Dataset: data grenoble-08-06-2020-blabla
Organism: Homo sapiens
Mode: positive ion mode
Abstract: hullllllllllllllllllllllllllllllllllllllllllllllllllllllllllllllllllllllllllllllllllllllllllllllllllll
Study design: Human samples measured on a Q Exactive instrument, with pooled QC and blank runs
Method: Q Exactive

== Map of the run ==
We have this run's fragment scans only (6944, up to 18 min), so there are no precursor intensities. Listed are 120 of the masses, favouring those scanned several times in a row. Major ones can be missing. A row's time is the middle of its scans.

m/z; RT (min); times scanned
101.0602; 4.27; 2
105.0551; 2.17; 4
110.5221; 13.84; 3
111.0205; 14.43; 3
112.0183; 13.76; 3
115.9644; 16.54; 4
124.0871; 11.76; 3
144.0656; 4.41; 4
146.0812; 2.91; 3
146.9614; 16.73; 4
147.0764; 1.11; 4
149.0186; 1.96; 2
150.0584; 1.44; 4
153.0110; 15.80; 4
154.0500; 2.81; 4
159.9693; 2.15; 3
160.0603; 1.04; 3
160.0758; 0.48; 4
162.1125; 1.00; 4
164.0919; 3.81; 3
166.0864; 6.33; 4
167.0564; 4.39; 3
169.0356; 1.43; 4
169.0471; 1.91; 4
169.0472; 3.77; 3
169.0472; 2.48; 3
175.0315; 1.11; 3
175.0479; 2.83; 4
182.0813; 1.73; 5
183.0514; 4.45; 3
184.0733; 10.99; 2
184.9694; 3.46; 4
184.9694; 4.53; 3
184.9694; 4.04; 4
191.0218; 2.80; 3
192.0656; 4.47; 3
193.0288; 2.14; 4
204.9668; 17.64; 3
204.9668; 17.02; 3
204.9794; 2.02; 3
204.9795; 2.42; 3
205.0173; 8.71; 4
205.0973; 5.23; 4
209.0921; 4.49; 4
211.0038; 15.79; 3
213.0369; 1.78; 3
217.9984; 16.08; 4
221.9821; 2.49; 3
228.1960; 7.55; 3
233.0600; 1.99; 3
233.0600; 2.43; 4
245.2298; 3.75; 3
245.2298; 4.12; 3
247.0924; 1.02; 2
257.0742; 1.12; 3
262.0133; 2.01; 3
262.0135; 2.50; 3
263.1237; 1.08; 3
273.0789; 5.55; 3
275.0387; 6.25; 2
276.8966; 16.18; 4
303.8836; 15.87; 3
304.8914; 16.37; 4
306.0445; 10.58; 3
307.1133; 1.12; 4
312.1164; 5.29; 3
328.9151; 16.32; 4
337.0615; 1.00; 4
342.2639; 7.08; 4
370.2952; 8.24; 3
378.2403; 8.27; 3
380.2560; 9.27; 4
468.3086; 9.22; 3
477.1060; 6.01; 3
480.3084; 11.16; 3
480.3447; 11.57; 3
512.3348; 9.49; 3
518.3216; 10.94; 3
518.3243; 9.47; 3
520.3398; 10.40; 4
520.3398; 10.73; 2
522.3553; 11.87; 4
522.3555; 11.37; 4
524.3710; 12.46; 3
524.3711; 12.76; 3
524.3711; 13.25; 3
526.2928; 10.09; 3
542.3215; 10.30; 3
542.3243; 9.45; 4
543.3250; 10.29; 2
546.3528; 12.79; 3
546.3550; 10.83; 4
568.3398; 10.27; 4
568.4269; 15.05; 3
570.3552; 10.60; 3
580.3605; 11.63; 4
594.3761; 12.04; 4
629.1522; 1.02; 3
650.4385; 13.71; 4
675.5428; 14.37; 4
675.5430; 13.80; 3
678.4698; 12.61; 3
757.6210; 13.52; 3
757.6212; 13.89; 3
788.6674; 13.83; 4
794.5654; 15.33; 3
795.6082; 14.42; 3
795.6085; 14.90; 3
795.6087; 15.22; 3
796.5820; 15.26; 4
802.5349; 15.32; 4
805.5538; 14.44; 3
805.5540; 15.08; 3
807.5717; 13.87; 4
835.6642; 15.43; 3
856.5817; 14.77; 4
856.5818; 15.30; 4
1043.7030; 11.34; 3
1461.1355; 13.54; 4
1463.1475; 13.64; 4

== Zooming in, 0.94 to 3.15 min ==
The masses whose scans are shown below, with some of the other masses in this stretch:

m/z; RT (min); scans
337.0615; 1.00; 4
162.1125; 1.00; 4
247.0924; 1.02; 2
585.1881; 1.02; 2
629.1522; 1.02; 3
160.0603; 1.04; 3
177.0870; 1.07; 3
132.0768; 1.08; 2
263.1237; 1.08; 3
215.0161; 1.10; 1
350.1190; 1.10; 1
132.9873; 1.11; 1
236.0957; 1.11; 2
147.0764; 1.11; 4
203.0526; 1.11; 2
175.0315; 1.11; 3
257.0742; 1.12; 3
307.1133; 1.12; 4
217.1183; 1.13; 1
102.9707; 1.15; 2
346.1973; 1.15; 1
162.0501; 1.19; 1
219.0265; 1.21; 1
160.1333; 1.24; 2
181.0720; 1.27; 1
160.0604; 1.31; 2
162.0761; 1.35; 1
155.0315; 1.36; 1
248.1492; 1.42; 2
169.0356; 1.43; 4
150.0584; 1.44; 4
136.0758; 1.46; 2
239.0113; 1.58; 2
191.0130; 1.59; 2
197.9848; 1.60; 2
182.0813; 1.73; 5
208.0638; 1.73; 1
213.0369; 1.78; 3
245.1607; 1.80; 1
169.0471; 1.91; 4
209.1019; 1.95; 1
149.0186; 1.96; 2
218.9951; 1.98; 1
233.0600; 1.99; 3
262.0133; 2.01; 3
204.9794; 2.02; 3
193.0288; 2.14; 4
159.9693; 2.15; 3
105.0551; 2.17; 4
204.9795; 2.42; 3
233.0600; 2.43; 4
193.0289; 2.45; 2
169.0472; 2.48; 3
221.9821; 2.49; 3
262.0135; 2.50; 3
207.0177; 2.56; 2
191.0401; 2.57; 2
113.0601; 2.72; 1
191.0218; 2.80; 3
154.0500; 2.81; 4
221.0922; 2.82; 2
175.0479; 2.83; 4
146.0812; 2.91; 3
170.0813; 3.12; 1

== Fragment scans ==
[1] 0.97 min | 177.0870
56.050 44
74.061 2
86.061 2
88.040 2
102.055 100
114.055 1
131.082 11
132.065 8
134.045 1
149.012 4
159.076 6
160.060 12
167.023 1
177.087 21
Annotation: Likely Ethylenediaminediacetic acid, O=C(O)CNCCNCC(=O)O (C6H12N2O4, [M+H]+). Likely class: Carboxylic acids and derivatives.
Annotated peaks:
- 56.050: C3H6N+ (C3H7NO4 lost)
- 102.055: C4H8NO2+ from *CCNCC(=O)O
- 131.082: C5H11N2O2+ (CH2O2 lost)
- 132.065: C5H10NO3+ (CH3NO lost)
- 159.076: C6H11N2O3+ (H2O lost)
- 160.060: C6H10NO4+ (NH3 lost)
- 177.087: precursor
Structure candidates for C6H12N2O4 [M+H]+, most likely first:
- Ethylenediaminediacetic acid, O=C(O)CNCCNCC(=O)O (72%)
- 2-[2-aminoethyl(carboxymethyl)amino]acetic acid, NCCN(CC(=O)O)CC(=O)O (11%)
- none of these (17%)

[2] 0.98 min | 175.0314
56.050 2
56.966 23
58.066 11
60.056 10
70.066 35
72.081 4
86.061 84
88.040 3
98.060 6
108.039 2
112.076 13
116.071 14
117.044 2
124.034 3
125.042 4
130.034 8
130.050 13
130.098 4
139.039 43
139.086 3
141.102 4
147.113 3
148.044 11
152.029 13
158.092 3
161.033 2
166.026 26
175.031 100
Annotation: By mass alone: 130.050 C5H8NO3+, 98.060 C5H8NO+. No formula scored well. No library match.

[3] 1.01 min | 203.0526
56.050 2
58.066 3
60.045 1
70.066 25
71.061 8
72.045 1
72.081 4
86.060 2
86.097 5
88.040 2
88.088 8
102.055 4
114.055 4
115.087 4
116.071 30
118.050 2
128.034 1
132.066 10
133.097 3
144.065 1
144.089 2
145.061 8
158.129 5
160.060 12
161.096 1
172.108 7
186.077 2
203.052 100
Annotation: By mass alone: 71.061 C3H7N2+. No formula scored well. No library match.

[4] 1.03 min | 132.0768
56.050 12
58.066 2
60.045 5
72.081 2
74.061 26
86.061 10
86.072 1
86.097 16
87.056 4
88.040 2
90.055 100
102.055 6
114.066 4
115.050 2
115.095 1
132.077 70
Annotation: Likely Creatine, CN(CC(=O)O)C(=N)N (C4H9N3O2, [M+H]+). Likely class: Carboxylic acids and derivatives.
Annotated peaks:
- 56.050: C3H6N+ (CH4N2O2 lost)
- 60.045: C2H6NO+ (C2H4N2O lost)
- 74.061: C3H8NO+ (CH2N2O lost)
- 87.056: C3H7N2O+ (CH3NO lost)
- 90.055: C3H8NO2+ (CH2N2 lost)
- 132.077: precursor
Structure candidates for C4H9N3O2 [M+H]+, most likely first:
- Creatine, CN(CC(=O)O)C(=N)N (88%)
- none of these (12%)

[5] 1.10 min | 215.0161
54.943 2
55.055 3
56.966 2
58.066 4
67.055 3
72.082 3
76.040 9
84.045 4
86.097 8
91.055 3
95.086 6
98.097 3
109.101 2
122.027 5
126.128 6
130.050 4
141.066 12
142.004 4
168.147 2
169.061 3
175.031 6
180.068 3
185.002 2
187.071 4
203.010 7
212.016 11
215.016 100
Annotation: No formula scored well. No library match.

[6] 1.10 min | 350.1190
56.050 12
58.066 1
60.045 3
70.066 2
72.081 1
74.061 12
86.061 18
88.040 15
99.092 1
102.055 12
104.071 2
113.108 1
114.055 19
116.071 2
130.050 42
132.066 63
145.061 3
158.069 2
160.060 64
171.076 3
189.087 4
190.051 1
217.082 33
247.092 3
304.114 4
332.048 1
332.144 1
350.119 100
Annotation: C12H20N3O9+; most likely C12H19N3O9 as [M+H]+. No structure assigned. Likely class: Carboxylic acids and derivatives.
Annotated peaks:
- 56.050: C3H6N+
- 60.045: C2H6NO+
- 74.061: C3H8NO+
- 86.061: C4H8NO+
- 88.040: C3H6NO2+
- 102.055: C4H8NO2+
- 114.055: C5H8NO2+
- 130.050: C5H8NO3+
- 132.066: C5H10NO3+
- 145.061: C5H9N2O3+
- 160.060: C6H10NO4+ (C6H10N2O5 lost)
- 171.076: C7H11N2O3+ (C5H9NO6 lost)
- 189.087: C7H13N2O4+ (C5H7NO5 lost)
- 217.082: C8H13N2O5+ (C4H7NO4 lost)
- 350.119: precursor
Structure candidates for C12H19N3O9 [M+H]+, most likely first:
- O=C(O)CNC(=O)CN(CCN(CC(=O)O)CC(=O)O)CC(=O)O (in silico) (22%)
- none of these (78%)

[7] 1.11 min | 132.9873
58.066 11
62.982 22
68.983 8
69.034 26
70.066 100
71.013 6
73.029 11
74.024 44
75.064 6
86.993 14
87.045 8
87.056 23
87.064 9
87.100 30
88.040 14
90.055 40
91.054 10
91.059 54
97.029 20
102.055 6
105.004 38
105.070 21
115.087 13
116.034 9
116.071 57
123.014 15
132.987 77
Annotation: No formula scored well. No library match.

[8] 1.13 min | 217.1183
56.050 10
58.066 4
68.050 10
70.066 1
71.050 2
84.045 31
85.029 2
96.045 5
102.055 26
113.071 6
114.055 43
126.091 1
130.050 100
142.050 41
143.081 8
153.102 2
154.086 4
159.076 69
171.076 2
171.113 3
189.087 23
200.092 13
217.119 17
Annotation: C9H17N2O4+; most likely C9H16N2O4 as [M+H]+. No structure assigned. Likely class: Carboxylic acids and derivatives.
Annotated peaks:
- 56.050: C3H6N+ (C6H11NO4 lost)
- 68.050: C4H6N+ (C5H11NO4 lost)
- 84.045: C4H6NO+ (C5H11NO3 lost)
- 96.045: C5H6NO+ (C4H11NO3 lost)
- 102.055: C4H8NO2+ (C5H9NO2 lost)
- 113.071: C5H9N2O+ (C4H8O3 lost)
- 114.055: C5H8NO2+ (C4H9NO2 lost)
- 130.050: C5H8NO3+ (C4H9NO lost)
- 142.050: C6H8NO3+ (C3H9NO lost)
- 143.081: C6H11N2O2+ (C3H6O2 lost)
- 159.076: C6H11N2O3+ (C3H6O lost)
- 189.087: C7H13N2O4+ (C2H4 lost)
- 200.092: C9H14NO4+ (NH3 lost)
- 217.119: precursor
Structure candidates for C9H16N2O4 [M+H]+, most likely first:
- CC(=O)CCNC(CCC(N)=O)C(=O)O (in silico) (17%)
- CC(=O)CC(C)NC(CC(N)=O)C(=O)O (5%)
- butyrylglutamine, CCCC(=O)NC(CCC(N)=O)C(=O)O (3%)
- none of these (75%)

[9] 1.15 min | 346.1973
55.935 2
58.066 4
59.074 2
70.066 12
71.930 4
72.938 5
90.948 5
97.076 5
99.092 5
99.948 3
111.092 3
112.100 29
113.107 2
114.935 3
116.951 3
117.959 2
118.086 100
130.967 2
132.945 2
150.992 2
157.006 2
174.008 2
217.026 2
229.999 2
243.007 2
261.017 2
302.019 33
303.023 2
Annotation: Ion formula probably C15H28N3O6+.
Annotated peaks:
- 70.066: C4H8N+
- 97.076: C5H9N2+
- 99.092: C5H11N2+
- 118.086: C5H12NO2+

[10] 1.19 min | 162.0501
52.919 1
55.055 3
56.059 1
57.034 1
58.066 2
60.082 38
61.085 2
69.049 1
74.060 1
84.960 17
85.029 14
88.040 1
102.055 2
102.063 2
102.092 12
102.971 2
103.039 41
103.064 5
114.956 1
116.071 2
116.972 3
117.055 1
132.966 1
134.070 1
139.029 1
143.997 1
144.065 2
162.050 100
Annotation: No formula scored well. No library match.

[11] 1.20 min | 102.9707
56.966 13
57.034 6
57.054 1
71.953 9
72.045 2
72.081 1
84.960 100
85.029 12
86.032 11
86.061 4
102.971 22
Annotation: Mass differences fit H2O to 84.960, CH2O2 to 56.966. No formula scored well. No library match.

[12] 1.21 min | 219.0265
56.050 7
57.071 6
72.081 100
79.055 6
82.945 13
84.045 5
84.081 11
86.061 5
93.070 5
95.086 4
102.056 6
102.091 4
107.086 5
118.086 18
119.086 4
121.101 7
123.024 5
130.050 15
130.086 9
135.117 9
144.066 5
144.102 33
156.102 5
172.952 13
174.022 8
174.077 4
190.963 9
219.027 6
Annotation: By mass alone: 130.050 C5H8NO3+, 102.056 C4H8NO2+, 79.055 C6H7+. No formula scored well. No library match.

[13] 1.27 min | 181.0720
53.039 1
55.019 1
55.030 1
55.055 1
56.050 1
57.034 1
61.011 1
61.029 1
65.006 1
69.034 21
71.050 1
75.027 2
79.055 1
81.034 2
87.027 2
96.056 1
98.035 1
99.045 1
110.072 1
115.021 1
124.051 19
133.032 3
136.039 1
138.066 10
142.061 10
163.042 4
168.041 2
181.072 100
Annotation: C7H9N4O2+; most likely C7H8N4O2 as [M+H]+. No structure assigned.
Annotated peaks:
- 55.019: C3H3O+ (C4H6N4O lost)
- 55.030: C2H3N2+ (C5H6N2O2 lost)
- 55.055: C4H7+ (C3H2N4O2 lost)
- 56.050: C3H6N+ (C4H3N3O2 lost)
- 57.034: C3H5O+ (C4H4N4O lost)
- 61.029: C2H5O2+ (C5H4N4 lost)
- 69.034: C4H5O+ (C3H4N4O lost)
- 71.050: C4H7O+ (C3H2N4O lost)
- 81.034: C5H5O+ (C2H4N4O lost)
- 96.056: C4H6N3+ (C3H3NO2 lost)
- 98.035: C3H4N3O+ (C4H5NO lost)
- 99.045: C5H7O2+ (C2H2N4 lost)
- 124.051: C5H6N3O+ (C2H3NO lost)
- 138.066: C6H8N3O+ (HNCO lost)
- 142.061: C5H8N3O2+ (C2HN lost)
- 181.072: precursor
Structure candidates for C7H8N4O2 [M+H]+, most likely first:
- Theophylline, Cn1c(=O)c2[nH]cnc2n(C)c1=O (11%)
- 1-methyl-8-methylidene-7,9-dihydro-3H-purine-2,6-dione, C=C1Nc2[nH]c(=O)n(C)c(=O)c2N1 (7%)
- 1,9-dimethyl-3H-purine-2,6-dione, Cn1c(=O)[nH]c2c(ncn2C)c1=O (5%)
- Paraxanthine, Cn1c(O)nc2ncn(C)c2c1=O (4%)
- none of these (73%)

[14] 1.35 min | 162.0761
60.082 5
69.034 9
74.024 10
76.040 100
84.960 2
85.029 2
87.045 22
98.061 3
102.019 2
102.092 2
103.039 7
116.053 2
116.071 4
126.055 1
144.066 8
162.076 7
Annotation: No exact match. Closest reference: 3-hydroxybutyroyl alanine, CC(O)CC(=O)NC(C)C(=O)O ([M+H]+ 176.0917), shifted by -14.0157 (-CH2). Formula C6H11NO4, [M+H]+. Most simply one CH2 fewer (demethylated form or lower homolog), position undetermined. The scaffold is a hypothesis.
Annotated peaks:
- 69.034: C4H5O+ (C2H7NO3 lost)
- 74.024: C2H4NO2+ (C4H8O2 lost)
- 76.040: C2H6NO2+ (C4H6O2 lost)
- 87.045: C4H7O2+ (C2H5NO2 lost)
- 98.061: C5H8NO+ (CH2O2 + H2O lost)
- 102.019: C3H4NO3+ (C3H8O lost)
- 116.071: C5H10NO2+ (CH2O2 lost)
- 126.055: C6H8NO2+ (2 H2O lost)
- 144.066: C6H10NO3+ (H2O lost)
- 162.076: precursor

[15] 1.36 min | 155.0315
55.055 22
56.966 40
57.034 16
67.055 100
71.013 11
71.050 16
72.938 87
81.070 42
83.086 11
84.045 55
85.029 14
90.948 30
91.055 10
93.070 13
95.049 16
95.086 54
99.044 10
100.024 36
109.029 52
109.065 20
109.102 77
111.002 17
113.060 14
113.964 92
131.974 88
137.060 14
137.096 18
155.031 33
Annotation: [M+Na]+ of C5H8O4; best candidate, uncertain: Glutaric acid, O=C(O)CCCC(=O)O. Some main peaks are unassigned, so the spectrum may be mixed.

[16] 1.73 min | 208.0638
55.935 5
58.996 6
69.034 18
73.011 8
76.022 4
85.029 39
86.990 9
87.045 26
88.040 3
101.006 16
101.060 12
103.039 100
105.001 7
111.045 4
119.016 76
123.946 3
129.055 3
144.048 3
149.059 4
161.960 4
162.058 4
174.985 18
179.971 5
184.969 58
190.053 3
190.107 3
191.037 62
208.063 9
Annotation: Ion formula C7H14NO4S+; adduct and structure open. Likely class: Carboxylic acids and derivatives.
Annotated peaks:
- 58.996: C2H3S+ (C5H11NO4 lost)
- 69.034: C4H5O+ (C3H9NO3S lost)
- 73.011: C3H5S+ (C4H9NO4 lost)
- 85.029: C4H5O2+ (C3H9NO2S lost)
- 86.990: C3H3OS+ (C4H11NO3 lost)
- 87.045: C4H7O2+ (C3H7NO2S lost)
- 101.006: C4H5OS+ (C3H9NO3 lost)
- 101.060: C5H9O2+ (C2H5NO2S lost)
- 103.039: C4H7O3+ (C3H7NOS lost)
- 105.001: C3H5O2S+ (C4H9NO2 lost)
- 119.016: C4H7O2S+ (C3H7NO2 lost)
- 191.037: C7H11O4S+ (NH3 lost)
- 208.063: precursor

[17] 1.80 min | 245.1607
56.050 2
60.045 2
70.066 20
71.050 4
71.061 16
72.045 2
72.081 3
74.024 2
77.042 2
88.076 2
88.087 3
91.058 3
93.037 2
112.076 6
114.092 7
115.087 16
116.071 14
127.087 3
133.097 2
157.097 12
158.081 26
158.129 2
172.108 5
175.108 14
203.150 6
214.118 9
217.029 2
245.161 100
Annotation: C10H21N4O3+; most likely C10H20N4O3 as [M+H]+. No structure assigned. Likely class: Carboxylic acids and derivatives.
Annotated peaks:
- 56.050: C3H6N+ (C7H15N3O3 lost)
- 60.045: C2H6NO+ (C8H15N3O2 lost)
- 70.066: C4H8N+ (C6H13N3O3 lost)
- 71.050: C4H7O+ (C6H14N4O2 lost)
- 71.061: C3H7N2+ (C7H14N2O3 lost)
- 72.045: C3H6NO+ (C7H15N3O2 lost)
- 72.081: C4H10N+ (C6H11N3O3 lost)
- 74.024: C2H4NO2+ (C8H17N3O lost)
- 88.076: C4H10NO+ (C6H11N3O2 lost)
- 88.087: C3H10N3+ (C7H11NO3 lost)
- 112.076: C6H10NO+ (C4H11N3O2 lost)
- 114.092: C6H12NO+ (C4H9N3O2 lost)
- 115.087: C5H11N2O+ (C5H10N2O2 lost)
- 116.071: C5H10NO2+ (C5H11N3O lost)
- 127.087: C6H11N2O+ (C4H10N2O2 lost)
- 133.097: C5H13N2O2+ (C5H8N2O lost)
- 157.097: C7H13N2O2+ (C3H8N2O lost)
- 158.081: C7H12NO3+ (C3H9N3 lost)
- 158.129: C7H16N3O+ (C3H5NO2 lost)
- 172.108: C7H14N3O2+ (C3H7NO lost)
- 175.108: C7H15N2O3+ (C3H6N2 lost)
- 203.150: C8H19N4O2+ (C2H2O lost)
- 245.161: precursor
Structure candidates for C10H20N4O3 [M+H]+, most likely first:
- CN=C(NC)NCCCC(NC(C)=O)C(=O)O (in silico) (22%)
- none of these (78%)

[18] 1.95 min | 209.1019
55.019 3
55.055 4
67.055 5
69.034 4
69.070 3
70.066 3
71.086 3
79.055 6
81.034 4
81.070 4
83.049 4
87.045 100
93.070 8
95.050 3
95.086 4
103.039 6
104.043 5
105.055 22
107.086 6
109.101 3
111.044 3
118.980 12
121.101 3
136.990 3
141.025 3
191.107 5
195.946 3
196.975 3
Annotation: Ion formula C8H17O6+; adduct and structure open.
Annotated peaks:
- 55.055: C4H7+ (C4H10O6 lost)
- 67.055: C5H7+
- 69.034: C4H5O+
- 79.055: C6H7+
- 81.034: C5H5O+
- 81.070: C6H9+
- 87.045: C4H7O2+ (C4H10O4 lost)
- 93.070: C7H9+
- 103.039: C4H7O3+ (C4H10O3 lost)
- 105.055: C4H9O3+ (C4H8O3 lost)

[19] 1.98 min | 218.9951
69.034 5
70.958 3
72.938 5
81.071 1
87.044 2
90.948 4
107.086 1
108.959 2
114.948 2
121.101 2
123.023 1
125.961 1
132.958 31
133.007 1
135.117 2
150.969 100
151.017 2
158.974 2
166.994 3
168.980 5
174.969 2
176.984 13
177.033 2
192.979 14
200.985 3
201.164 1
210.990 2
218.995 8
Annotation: Reads as inorganic or metal-containing ion.

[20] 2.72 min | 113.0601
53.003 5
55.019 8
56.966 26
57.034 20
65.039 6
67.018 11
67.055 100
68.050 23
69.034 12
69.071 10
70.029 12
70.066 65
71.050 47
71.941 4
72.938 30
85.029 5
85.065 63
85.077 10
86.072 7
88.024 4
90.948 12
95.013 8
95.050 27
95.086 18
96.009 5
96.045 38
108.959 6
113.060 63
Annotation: Mass differences fit H2O to 95.050, CO to 85.065, C2H2O to 71.050, CH2O2 to 67.055. By mass alone: 95.050 C6H7O+, 85.065 C5H9O+, 71.050 C4H7O+, 70.029 C3H4NO+, 69.071 C5H9+, 69.034 C4H5O+, 67.055 C5H7+, 67.018 C4H3O+, 65.039 C5H5+, 55.019 C3H3O+. No formula scored well. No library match.

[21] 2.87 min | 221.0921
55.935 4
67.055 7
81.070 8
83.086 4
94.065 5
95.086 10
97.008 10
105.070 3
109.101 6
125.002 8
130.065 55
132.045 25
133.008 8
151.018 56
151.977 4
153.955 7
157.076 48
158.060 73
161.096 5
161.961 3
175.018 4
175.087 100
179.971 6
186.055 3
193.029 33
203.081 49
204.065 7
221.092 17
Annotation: C11H13N2O3+; most likely C11H12N2O3 as [M+H]+. No structure assigned.
Annotated peaks:
- 67.055: C5H7+ (C6H6N2O3 lost)
- 81.070: C6H9+ (C5H4N2O3 lost)
- 94.065: C6H8N+ (C5H5NO3 lost)
- 95.086: C7H11+ (C4H2N2O3 lost)
- 109.101: C8H13+ (C3N2O3 lost)
- 130.065: C9H8N+ (C2H5NO3 lost)
- 132.045: C8H6NO+ (C3H7NO2 lost)
- 157.076: C10H9N2+ (CH2O2 + H2O lost)
- 158.060: C10H8NO+ (CH5NO2 lost)
- 175.087: C10H11N2O+ (CH2O2 lost)
- 203.081: C11H11N2O2+ (H2O lost)
- 221.092: precursor
Structure candidates for C11H12N2O3 [M+H]+, most likely first:
- Oxindolylalanine, NC(CC1C(=O)Nc2ccccc21)C(=O)O (42%)
- O=C(O)C1CC2c3ccccc3NOC2N1 (4%)
- 2-(3-amino-2-oxo-3,4-dihydro-1H-quinolin-4-yl)acetic acid, NC1C(=O)Nc2ccccc2C1CC(=O)O (4%)
- O=C(O)C1CC2(O)c3ccccc3NC2N1 (3%)
- none of these (47%)

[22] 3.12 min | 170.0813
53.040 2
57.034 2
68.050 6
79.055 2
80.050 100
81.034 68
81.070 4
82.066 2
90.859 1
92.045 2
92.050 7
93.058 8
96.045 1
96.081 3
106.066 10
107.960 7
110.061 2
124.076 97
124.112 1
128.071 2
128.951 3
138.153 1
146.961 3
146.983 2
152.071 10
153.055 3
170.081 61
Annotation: C8H12NO3+; most likely C8H11NO3 as [M+H]+. No structure assigned.
Annotated peaks:
- 68.050: C4H6N+ (C4H6O3 lost)
- 80.050: C5H6N+ (C3H6O3 lost)
- 81.034: C5H5O+ (C3H7NO2 lost)
- 81.070: C6H9+ (C2H3NO3 lost)
- 92.050: C6H6N+ (C2H6O3 lost)
- 106.066: C7H8N+ (CH2O2 + H2O lost)
- 124.076: C7H10NO+ (CH2O2 lost)
- 152.071: C8H10NO2+ (H2O lost)
- 170.081: precursor

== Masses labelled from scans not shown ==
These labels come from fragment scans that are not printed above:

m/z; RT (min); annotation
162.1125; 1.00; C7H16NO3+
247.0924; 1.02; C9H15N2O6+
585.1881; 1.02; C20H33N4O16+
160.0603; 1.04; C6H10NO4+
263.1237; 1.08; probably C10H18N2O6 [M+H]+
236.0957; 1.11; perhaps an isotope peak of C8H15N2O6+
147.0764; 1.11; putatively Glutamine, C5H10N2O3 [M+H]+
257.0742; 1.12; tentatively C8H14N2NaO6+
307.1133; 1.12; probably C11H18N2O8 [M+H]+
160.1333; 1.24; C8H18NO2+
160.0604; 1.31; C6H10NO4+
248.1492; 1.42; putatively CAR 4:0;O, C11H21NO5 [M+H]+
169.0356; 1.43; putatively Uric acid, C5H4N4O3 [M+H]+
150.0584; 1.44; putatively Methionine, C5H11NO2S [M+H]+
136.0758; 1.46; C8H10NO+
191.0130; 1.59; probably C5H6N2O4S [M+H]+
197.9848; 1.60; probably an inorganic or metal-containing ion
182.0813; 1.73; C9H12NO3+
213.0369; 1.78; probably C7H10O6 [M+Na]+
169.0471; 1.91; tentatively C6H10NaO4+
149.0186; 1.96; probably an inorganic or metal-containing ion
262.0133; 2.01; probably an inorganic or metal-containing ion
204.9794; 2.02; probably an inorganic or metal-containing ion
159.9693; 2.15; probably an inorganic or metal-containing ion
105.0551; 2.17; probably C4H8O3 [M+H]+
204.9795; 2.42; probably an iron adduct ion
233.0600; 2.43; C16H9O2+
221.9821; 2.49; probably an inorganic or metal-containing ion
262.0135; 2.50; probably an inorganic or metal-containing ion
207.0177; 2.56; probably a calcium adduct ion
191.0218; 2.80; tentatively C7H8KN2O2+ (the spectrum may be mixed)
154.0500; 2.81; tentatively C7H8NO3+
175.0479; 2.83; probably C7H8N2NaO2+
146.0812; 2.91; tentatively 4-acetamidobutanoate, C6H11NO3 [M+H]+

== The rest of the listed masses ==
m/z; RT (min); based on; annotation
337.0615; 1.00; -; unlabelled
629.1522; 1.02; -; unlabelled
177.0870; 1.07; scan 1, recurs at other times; likely Ethylenediaminediacetic acid, C6H12N2O4 [M+H]+ (perhaps background, or a peak's tail)
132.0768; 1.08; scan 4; likely Creatine, C4H9N3O2 [M+H]+
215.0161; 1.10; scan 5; unlabelled
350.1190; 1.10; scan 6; probably C12H19N3O9 [M+H]+
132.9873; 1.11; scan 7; unlabelled
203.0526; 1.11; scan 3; unlabelled
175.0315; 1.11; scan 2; unlabelled
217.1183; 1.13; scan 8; probably C9H16N2O4 [M+H]+
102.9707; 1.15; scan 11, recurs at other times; unlabelled (perhaps background, or a peak's tail)
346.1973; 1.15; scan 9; tentatively C15H28N3O6+
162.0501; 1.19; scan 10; unlabelled
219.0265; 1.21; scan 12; unlabelled
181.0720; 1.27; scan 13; probably C7H8N4O2 [M+H]+
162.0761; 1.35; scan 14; probably C6H11NO4 [M+H]+
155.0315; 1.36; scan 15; tentatively Glutaric acid, C5H8O4 [M+Na]+ (the spectrum may be mixed)
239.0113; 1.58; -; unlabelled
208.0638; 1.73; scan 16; C7H14NO4S+
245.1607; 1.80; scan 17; probably C10H20N4O3 [M+H]+
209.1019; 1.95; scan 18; C8H17O6+
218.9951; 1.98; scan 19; probably an inorganic or metal-containing ion
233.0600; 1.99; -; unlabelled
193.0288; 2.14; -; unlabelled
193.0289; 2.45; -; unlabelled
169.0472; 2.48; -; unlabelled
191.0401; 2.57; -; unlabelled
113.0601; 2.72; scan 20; unlabelled
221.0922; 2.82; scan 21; probably C11H12N2O3 [M+H]+
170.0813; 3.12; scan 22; probably C8H11NO3 [M+H]+